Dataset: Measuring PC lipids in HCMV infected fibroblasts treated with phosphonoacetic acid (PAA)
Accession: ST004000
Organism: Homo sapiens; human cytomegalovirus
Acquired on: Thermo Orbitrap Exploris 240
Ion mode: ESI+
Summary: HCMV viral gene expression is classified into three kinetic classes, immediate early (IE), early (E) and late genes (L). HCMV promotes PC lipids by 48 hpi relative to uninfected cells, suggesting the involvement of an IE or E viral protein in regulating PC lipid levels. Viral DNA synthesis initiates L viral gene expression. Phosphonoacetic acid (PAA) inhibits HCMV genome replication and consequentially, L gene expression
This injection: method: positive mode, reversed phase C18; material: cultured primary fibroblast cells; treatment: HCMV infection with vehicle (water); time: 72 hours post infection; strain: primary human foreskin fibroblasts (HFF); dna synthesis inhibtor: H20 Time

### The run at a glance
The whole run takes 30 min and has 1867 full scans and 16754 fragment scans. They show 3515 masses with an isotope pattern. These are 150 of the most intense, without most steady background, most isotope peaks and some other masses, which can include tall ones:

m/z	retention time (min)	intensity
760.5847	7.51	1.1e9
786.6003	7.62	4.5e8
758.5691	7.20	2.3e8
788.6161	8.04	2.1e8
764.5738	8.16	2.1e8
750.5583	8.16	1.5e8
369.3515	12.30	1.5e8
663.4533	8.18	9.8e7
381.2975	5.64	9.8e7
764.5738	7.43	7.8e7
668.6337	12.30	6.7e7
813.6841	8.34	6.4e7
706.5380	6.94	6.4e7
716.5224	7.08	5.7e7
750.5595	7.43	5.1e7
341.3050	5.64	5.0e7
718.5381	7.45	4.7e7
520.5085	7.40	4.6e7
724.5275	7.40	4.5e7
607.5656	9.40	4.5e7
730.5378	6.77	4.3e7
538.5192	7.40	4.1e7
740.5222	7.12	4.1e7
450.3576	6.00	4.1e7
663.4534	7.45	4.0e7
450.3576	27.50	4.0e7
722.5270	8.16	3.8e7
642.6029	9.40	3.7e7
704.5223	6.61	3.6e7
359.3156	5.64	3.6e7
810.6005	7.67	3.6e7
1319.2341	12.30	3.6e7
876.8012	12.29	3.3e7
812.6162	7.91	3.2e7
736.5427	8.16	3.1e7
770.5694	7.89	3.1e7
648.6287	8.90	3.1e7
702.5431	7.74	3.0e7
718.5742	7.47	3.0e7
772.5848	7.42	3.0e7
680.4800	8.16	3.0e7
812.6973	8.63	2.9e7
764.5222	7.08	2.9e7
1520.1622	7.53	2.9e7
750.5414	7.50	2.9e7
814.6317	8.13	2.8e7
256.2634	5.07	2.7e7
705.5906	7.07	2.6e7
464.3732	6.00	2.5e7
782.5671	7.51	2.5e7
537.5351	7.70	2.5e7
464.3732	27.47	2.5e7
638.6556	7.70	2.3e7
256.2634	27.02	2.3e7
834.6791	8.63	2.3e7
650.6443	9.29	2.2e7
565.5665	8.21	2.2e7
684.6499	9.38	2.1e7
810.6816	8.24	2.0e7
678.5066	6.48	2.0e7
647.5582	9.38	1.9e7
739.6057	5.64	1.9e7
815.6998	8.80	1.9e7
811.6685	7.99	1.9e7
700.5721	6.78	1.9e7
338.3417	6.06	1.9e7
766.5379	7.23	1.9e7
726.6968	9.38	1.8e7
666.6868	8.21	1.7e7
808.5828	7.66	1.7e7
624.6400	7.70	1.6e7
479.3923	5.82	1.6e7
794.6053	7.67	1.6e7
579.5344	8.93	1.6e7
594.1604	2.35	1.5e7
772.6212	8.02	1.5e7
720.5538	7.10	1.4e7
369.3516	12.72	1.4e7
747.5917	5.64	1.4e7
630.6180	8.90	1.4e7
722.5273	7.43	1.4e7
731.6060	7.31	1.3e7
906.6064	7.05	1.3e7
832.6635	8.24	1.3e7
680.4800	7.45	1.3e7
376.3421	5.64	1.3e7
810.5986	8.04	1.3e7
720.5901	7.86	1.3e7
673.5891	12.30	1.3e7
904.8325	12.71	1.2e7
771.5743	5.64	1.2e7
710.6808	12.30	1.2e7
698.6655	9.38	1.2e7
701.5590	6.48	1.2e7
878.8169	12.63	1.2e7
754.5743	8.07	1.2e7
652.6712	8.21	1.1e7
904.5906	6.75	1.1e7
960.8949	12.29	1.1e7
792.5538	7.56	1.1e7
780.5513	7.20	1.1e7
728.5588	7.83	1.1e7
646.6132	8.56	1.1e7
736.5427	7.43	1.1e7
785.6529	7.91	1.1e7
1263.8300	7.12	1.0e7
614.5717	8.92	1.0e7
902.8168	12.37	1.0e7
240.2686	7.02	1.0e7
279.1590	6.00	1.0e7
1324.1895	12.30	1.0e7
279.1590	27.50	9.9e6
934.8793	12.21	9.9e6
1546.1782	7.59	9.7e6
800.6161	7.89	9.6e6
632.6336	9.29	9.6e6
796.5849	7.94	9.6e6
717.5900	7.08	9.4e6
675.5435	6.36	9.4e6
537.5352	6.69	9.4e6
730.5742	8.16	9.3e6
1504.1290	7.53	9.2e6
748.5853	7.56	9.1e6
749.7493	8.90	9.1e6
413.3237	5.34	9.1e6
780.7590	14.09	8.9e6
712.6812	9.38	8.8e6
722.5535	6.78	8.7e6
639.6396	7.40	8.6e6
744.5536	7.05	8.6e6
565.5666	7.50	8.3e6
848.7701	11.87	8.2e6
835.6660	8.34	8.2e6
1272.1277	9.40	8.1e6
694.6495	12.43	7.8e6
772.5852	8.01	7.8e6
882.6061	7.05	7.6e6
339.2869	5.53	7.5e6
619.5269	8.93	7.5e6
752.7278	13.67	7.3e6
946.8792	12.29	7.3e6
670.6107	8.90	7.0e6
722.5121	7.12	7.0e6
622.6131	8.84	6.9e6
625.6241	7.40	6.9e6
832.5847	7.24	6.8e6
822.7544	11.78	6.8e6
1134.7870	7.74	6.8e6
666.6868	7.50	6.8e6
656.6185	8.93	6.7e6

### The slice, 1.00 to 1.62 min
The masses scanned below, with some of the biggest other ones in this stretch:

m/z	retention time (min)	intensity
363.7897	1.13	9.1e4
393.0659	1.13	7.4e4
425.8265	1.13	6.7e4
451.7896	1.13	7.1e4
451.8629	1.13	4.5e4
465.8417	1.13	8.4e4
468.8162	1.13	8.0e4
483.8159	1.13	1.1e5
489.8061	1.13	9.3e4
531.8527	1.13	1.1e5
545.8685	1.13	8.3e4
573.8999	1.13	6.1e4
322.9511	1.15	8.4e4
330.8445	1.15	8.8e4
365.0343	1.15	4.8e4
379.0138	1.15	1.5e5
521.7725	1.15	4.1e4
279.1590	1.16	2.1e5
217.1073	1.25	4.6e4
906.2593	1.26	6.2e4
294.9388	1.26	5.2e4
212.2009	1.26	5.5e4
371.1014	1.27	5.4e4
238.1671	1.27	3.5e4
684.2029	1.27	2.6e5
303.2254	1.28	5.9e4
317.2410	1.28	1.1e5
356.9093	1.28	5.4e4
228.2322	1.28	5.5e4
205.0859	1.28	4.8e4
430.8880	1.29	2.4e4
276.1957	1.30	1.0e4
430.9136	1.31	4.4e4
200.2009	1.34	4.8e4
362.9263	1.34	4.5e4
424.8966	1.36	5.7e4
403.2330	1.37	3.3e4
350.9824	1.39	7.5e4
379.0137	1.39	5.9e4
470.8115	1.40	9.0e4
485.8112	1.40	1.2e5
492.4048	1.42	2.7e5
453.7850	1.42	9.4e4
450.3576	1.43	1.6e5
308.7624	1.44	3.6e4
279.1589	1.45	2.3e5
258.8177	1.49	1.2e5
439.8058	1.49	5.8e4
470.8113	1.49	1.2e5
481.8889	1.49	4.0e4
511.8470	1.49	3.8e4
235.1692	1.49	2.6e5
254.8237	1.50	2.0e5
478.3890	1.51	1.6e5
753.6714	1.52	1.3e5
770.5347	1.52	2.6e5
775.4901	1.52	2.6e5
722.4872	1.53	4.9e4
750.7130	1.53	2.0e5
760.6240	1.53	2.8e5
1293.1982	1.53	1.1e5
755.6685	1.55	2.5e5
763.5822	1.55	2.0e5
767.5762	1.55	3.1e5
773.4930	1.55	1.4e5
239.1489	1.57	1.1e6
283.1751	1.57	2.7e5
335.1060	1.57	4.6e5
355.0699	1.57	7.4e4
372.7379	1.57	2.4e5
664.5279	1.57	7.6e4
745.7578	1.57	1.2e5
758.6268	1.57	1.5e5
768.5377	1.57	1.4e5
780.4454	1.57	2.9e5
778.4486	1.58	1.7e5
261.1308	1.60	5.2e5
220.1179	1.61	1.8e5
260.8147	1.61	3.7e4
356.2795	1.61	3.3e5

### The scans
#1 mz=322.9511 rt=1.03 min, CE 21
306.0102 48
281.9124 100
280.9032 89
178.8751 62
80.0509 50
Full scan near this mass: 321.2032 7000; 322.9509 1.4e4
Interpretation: Reads as inorganic or metal-containing ion.

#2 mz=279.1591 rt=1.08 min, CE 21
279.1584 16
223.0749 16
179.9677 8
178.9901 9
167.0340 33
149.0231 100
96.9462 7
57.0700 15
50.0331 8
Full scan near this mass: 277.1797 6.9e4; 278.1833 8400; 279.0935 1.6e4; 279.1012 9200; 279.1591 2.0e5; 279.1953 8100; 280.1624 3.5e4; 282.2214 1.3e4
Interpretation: Peaks explained: 167.0340 C8H7O4+, 149.0231 C8H5O3+. [M+H]+ of C16H22O4; best candidate, uncertain: MEHP, CCCCC(CC)COC(=O)c1ccccc1C(=O)O. Likely class: Benzene and substituted derivatives.
Ranked candidates for C16H22O4 [M+H]+: MEHP, CCCCC(CC)COC(=O)c1ccccc1C(=O)O: 0.64; Octyl hydrogen phthalate, CCCCCCCCOC(=O)c1ccccc1C(=O)O: 0.04; none of these: 0.32

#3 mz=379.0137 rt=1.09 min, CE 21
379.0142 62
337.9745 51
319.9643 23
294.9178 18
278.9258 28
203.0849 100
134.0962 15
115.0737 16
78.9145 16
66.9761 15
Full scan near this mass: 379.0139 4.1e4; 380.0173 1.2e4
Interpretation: Reads as inorganic or metal-containing ion. A better scan would help confirm this.

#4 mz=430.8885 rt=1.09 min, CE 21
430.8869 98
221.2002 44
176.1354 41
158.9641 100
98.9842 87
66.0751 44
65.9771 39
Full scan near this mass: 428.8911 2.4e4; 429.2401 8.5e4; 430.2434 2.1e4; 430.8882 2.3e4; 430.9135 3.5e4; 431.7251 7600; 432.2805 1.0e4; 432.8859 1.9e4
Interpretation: Reads as inorganic or metal-containing ion. The spectrum may be mixed.

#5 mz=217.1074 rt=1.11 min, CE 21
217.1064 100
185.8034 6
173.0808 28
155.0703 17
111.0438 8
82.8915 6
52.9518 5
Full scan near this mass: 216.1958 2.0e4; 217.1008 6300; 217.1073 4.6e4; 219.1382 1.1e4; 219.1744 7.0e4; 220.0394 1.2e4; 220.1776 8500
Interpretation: Ion formula probably C10H17O5+. A better scan would help confirm this.

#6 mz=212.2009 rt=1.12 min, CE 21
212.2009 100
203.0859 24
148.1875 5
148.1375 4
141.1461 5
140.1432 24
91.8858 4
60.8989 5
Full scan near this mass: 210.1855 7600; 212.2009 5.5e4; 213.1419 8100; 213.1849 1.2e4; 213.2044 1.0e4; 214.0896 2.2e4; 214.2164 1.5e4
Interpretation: Ion formula probably C13H26NO+. A better scan would help confirm this.

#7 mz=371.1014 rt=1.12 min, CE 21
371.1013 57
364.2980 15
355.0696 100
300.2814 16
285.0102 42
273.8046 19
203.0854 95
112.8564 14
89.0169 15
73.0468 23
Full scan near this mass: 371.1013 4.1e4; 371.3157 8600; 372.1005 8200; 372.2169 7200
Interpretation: Reads as siloxane background ion.

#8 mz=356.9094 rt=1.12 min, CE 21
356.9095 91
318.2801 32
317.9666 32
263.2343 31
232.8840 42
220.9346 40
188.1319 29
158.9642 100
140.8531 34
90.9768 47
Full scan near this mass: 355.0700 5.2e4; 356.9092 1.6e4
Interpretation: Reads as inorganic or metal-containing ion.

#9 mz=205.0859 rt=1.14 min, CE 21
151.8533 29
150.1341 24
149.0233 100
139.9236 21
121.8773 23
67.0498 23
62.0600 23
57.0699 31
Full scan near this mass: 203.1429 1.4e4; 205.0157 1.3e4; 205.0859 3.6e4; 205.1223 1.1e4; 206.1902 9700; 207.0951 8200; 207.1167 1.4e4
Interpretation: Losses from the precursor: C4H8 to 149.0233. Ion formula C12H13O3+; adduct and structure open.

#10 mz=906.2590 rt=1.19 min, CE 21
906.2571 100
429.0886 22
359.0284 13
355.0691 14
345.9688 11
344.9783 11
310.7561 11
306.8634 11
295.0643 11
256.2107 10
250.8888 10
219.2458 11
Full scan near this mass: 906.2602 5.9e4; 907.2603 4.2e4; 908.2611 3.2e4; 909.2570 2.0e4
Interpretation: Reads as siloxane background ion. A better scan would help confirm this.

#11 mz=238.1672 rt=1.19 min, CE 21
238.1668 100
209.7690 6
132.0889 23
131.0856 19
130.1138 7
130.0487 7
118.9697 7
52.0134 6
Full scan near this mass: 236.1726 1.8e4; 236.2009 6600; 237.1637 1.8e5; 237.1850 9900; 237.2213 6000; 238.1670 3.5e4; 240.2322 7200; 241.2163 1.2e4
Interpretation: Ion formula C18H21+; adduct and structure open. What was isolated is the M+1 isotope of that ion.

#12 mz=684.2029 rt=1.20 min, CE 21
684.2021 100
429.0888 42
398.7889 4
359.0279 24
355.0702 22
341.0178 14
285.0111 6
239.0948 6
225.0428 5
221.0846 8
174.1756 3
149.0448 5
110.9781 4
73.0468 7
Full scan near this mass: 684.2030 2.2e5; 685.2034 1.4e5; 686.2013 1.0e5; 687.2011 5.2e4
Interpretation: Reads as siloxane background ion.

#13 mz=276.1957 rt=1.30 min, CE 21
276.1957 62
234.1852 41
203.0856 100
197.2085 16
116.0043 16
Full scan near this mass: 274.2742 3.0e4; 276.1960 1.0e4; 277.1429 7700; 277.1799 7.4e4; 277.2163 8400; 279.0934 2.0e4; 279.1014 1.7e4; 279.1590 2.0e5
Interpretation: Losses from the precursor: C2H2O to 234.1852. Ion formula probably C17H26NO2+. A better scan would help confirm this. Some main peaks are unassigned, so the spectrum may be mixed.

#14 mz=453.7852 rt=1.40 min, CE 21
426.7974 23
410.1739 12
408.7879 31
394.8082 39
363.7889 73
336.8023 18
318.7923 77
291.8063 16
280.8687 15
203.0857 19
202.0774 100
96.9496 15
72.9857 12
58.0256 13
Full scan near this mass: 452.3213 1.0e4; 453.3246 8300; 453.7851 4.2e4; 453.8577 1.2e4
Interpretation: Reads as inorganic or metal-containing ion.

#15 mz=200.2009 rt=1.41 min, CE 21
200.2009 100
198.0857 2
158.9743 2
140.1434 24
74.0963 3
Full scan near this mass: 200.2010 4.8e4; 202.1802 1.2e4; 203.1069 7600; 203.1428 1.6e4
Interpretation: Ion C12H26NO+, likely [M+H]+ of C12H25NO; structure open.

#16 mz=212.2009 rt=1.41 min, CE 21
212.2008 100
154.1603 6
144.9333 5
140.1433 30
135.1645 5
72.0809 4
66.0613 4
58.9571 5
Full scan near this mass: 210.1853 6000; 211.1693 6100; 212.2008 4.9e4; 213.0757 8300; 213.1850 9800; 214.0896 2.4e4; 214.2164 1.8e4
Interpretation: Ion formula probably C13H26NO+.

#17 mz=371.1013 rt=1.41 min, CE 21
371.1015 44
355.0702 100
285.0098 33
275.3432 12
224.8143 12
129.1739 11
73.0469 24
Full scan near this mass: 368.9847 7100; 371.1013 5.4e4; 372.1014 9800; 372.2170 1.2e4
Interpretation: Reads as siloxane background ion.

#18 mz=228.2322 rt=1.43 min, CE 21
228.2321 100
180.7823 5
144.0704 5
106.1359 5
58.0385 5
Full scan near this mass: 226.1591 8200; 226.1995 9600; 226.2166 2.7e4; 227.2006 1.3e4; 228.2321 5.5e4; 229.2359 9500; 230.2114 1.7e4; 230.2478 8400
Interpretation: Ion formula probably C14H30NO+.

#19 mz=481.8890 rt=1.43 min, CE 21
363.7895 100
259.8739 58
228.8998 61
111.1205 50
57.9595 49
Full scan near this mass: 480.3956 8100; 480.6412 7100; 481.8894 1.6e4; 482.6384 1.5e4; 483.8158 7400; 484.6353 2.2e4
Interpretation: Reads as inorganic or metal-containing ion.

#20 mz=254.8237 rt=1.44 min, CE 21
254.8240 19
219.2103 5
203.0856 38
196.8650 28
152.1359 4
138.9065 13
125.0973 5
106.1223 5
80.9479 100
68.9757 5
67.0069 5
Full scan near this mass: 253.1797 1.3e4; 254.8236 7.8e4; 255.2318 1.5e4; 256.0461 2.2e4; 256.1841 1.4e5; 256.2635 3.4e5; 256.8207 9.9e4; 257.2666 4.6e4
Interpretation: Probably not a sample metabolite as such: salt cluster ion, Cl4Na5+.

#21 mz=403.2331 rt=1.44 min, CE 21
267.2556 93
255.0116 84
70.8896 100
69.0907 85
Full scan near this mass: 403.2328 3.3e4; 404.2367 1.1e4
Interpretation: Ion formula probably C20H35O8+. A better scan would help confirm this. Some main peaks are unassigned, so the spectrum may be mixed.

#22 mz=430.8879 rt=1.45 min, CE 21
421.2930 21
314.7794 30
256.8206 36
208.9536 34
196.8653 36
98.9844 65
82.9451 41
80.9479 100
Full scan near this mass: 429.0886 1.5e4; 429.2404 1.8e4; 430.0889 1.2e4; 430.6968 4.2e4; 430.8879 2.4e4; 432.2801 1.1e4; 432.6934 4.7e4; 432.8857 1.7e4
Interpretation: Reads as inorganic or metal-containing ion. The spectrum may be mixed.

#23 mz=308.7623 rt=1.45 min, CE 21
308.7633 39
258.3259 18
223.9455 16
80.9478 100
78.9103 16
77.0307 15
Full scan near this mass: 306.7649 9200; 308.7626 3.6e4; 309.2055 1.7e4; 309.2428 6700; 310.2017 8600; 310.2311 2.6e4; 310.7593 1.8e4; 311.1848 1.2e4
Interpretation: Reads as inorganic or metal-containing ion.

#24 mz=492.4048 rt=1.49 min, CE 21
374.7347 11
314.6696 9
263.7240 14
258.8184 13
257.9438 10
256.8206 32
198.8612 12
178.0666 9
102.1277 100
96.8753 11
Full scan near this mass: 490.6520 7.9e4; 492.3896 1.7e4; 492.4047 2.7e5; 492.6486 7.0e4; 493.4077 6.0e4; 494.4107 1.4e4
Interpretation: Ion formula probably C30H54NO4+. A better scan would help confirm this. Some main peaks are unassigned, so the spectrum may be mixed.

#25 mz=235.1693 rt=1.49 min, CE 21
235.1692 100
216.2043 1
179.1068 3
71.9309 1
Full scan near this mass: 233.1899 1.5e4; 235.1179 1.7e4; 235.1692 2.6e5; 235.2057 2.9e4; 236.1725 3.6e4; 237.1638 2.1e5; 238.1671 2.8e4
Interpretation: Losses from the precursor: C4H8 to 179.1068. Ion formula probably C15H23O2+.

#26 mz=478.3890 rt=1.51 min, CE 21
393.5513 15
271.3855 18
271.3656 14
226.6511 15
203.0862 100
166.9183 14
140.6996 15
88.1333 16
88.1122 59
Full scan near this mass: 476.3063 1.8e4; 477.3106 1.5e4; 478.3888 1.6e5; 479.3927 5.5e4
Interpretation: Ion formula C29H52NO4+; adduct and structure open. A better scan would help confirm this.

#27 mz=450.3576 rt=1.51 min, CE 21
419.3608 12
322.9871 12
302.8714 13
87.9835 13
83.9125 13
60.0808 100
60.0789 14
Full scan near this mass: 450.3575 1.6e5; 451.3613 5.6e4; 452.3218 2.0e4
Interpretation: Ion formula probably C27H48NO4+.

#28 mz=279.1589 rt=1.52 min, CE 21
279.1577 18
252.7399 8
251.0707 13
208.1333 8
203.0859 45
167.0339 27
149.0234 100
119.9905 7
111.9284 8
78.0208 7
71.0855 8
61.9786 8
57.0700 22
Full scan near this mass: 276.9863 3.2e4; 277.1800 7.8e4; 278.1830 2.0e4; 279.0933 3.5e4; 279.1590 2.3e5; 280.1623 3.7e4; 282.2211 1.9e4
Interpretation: Ion C16H23O4+, likely [M+H]+ of C16H22O4; structure open. Likely class: Benzene and substituted derivatives. A better scan would help confirm this.
Ranked candidates for C16H22O4 [M+H]+: Dibutyl phthalate, CCCCOC(=O)c1ccccc1C(=O)OCCCC: 0.27; Octyl hydrogen phthalate, CCCCCCCCOC(=O)c1ccccc1C(=O)O: 0.05; Diisobutyl phthalate, CC(C)COC(=O)c1ccccc1C(=O)OCC(C)C: 0.04; MEHP, CCCCC(CC)COC(=O)c1ccccc1C(=O)O: 0.04; none of these: 0.60

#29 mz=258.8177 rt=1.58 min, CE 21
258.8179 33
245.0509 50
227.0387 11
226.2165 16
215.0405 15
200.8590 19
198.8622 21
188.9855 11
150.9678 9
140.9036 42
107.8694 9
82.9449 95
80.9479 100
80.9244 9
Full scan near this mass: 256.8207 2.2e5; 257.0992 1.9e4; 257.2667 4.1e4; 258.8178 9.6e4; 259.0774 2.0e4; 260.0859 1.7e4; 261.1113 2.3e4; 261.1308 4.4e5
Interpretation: Reads as inorganic or metal-containing ion.

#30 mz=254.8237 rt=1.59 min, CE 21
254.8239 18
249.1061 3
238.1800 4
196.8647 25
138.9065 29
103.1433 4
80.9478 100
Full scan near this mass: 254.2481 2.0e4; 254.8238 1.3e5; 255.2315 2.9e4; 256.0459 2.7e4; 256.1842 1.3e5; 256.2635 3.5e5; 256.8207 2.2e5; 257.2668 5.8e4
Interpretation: Probably not a sample metabolite as such: salt cluster ion, Cl4Na5+.

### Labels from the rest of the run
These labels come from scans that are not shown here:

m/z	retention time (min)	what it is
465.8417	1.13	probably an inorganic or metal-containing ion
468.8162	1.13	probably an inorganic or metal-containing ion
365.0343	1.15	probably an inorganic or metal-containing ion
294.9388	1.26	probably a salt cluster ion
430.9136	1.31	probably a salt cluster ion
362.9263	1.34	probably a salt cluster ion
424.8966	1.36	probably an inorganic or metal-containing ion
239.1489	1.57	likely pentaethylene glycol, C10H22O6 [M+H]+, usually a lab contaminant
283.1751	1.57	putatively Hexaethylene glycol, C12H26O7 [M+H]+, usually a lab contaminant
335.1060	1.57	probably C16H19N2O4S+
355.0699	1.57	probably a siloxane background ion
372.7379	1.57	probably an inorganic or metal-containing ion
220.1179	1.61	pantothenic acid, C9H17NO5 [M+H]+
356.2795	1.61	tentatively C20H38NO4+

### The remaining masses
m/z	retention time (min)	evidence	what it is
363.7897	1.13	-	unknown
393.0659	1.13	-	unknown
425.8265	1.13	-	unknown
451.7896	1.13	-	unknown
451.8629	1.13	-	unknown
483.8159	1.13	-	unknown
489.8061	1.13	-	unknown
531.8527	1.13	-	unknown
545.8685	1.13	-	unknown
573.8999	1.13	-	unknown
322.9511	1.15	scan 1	probably an inorganic or metal-containing ion
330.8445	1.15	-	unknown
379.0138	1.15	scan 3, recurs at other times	probably an inorganic or metal-containing ion (perhaps background, or a peak's tail)
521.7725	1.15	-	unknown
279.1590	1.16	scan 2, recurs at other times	tentatively MEHP, C16H22O4 [M+H]+, usually a lab contaminant (perhaps background, or a peak's tail)
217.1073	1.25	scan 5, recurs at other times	tentatively C10H17O5+ (perhaps background, or a peak's tail)
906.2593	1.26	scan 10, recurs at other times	probably a siloxane background ion (perhaps background, or a peak's tail)
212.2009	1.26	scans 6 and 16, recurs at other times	tentatively C13H26NO+ (perhaps background, or a peak's tail)
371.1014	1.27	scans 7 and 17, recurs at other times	probably a siloxane background ion (perhaps background, or a peak's tail)
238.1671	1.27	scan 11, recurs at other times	perhaps an isotope peak of C18H21+ (perhaps background, or a peak's tail)
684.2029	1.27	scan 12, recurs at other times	probably a siloxane background ion (perhaps background, or a peak's tail)
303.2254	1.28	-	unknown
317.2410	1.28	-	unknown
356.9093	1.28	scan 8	probably an inorganic or metal-containing ion
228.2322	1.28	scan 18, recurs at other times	tentatively C14H30NO+ (perhaps background, or a peak's tail)
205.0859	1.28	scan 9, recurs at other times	probably C12H13O3+ (perhaps background, or a peak's tail)
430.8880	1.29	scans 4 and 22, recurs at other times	probably an inorganic or metal-containing ion (perhaps background, or a peak's tail)
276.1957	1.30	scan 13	tentatively C17H26NO2+ (the spectrum may be mixed)
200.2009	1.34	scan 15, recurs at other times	probably C12H25NO [M+H]+ (perhaps background, or a peak's tail)
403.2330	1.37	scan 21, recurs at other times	tentatively C20H35O8+ (the spectrum may be mixed) (perhaps background, or a peak's tail)
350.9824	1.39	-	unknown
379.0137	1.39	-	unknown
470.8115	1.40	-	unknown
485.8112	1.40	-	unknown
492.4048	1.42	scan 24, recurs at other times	tentatively C30H54NO4+ (the spectrum may be mixed) (perhaps background, or a peak's tail)
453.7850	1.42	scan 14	probably an inorganic or metal-containing ion
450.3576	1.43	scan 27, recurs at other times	tentatively C27H48NO4+ (perhaps background, or a peak's tail)
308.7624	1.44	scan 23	probably an inorganic or metal-containing ion
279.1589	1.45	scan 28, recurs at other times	probably C16H22O4 [M+H]+ (perhaps background, or a peak's tail)
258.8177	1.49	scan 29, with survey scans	probably an isotope peak of 256.8207
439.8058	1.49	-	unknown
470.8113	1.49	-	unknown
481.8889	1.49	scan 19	probably an inorganic or metal-containing ion
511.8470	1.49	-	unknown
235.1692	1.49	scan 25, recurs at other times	tentatively C15H23O2+ (perhaps background, or a peak's tail)
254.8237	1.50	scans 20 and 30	probably a salt cluster ion
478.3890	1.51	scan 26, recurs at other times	probably C29H52NO4+ (perhaps background, or a peak's tail)
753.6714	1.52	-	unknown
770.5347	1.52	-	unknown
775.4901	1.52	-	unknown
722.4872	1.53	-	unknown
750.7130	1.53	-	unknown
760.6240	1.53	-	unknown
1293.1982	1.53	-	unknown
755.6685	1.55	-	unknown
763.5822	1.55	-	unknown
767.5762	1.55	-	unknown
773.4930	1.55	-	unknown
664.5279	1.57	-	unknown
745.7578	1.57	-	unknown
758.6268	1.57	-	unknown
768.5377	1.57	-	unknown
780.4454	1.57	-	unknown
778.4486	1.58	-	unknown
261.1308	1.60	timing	probably [M+Na]+ of the molecule that gives 239.1489 (likely pentaethylene glycol), usually a lab contaminant
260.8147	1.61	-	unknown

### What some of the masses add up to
- At 1.57 min, 2 masses probably come from one molecule, likely pentaethylene glycol (C10H22O6), usually a lab contaminant: 239.1489 [M+H]+ and 261.1308 [M+Na]+.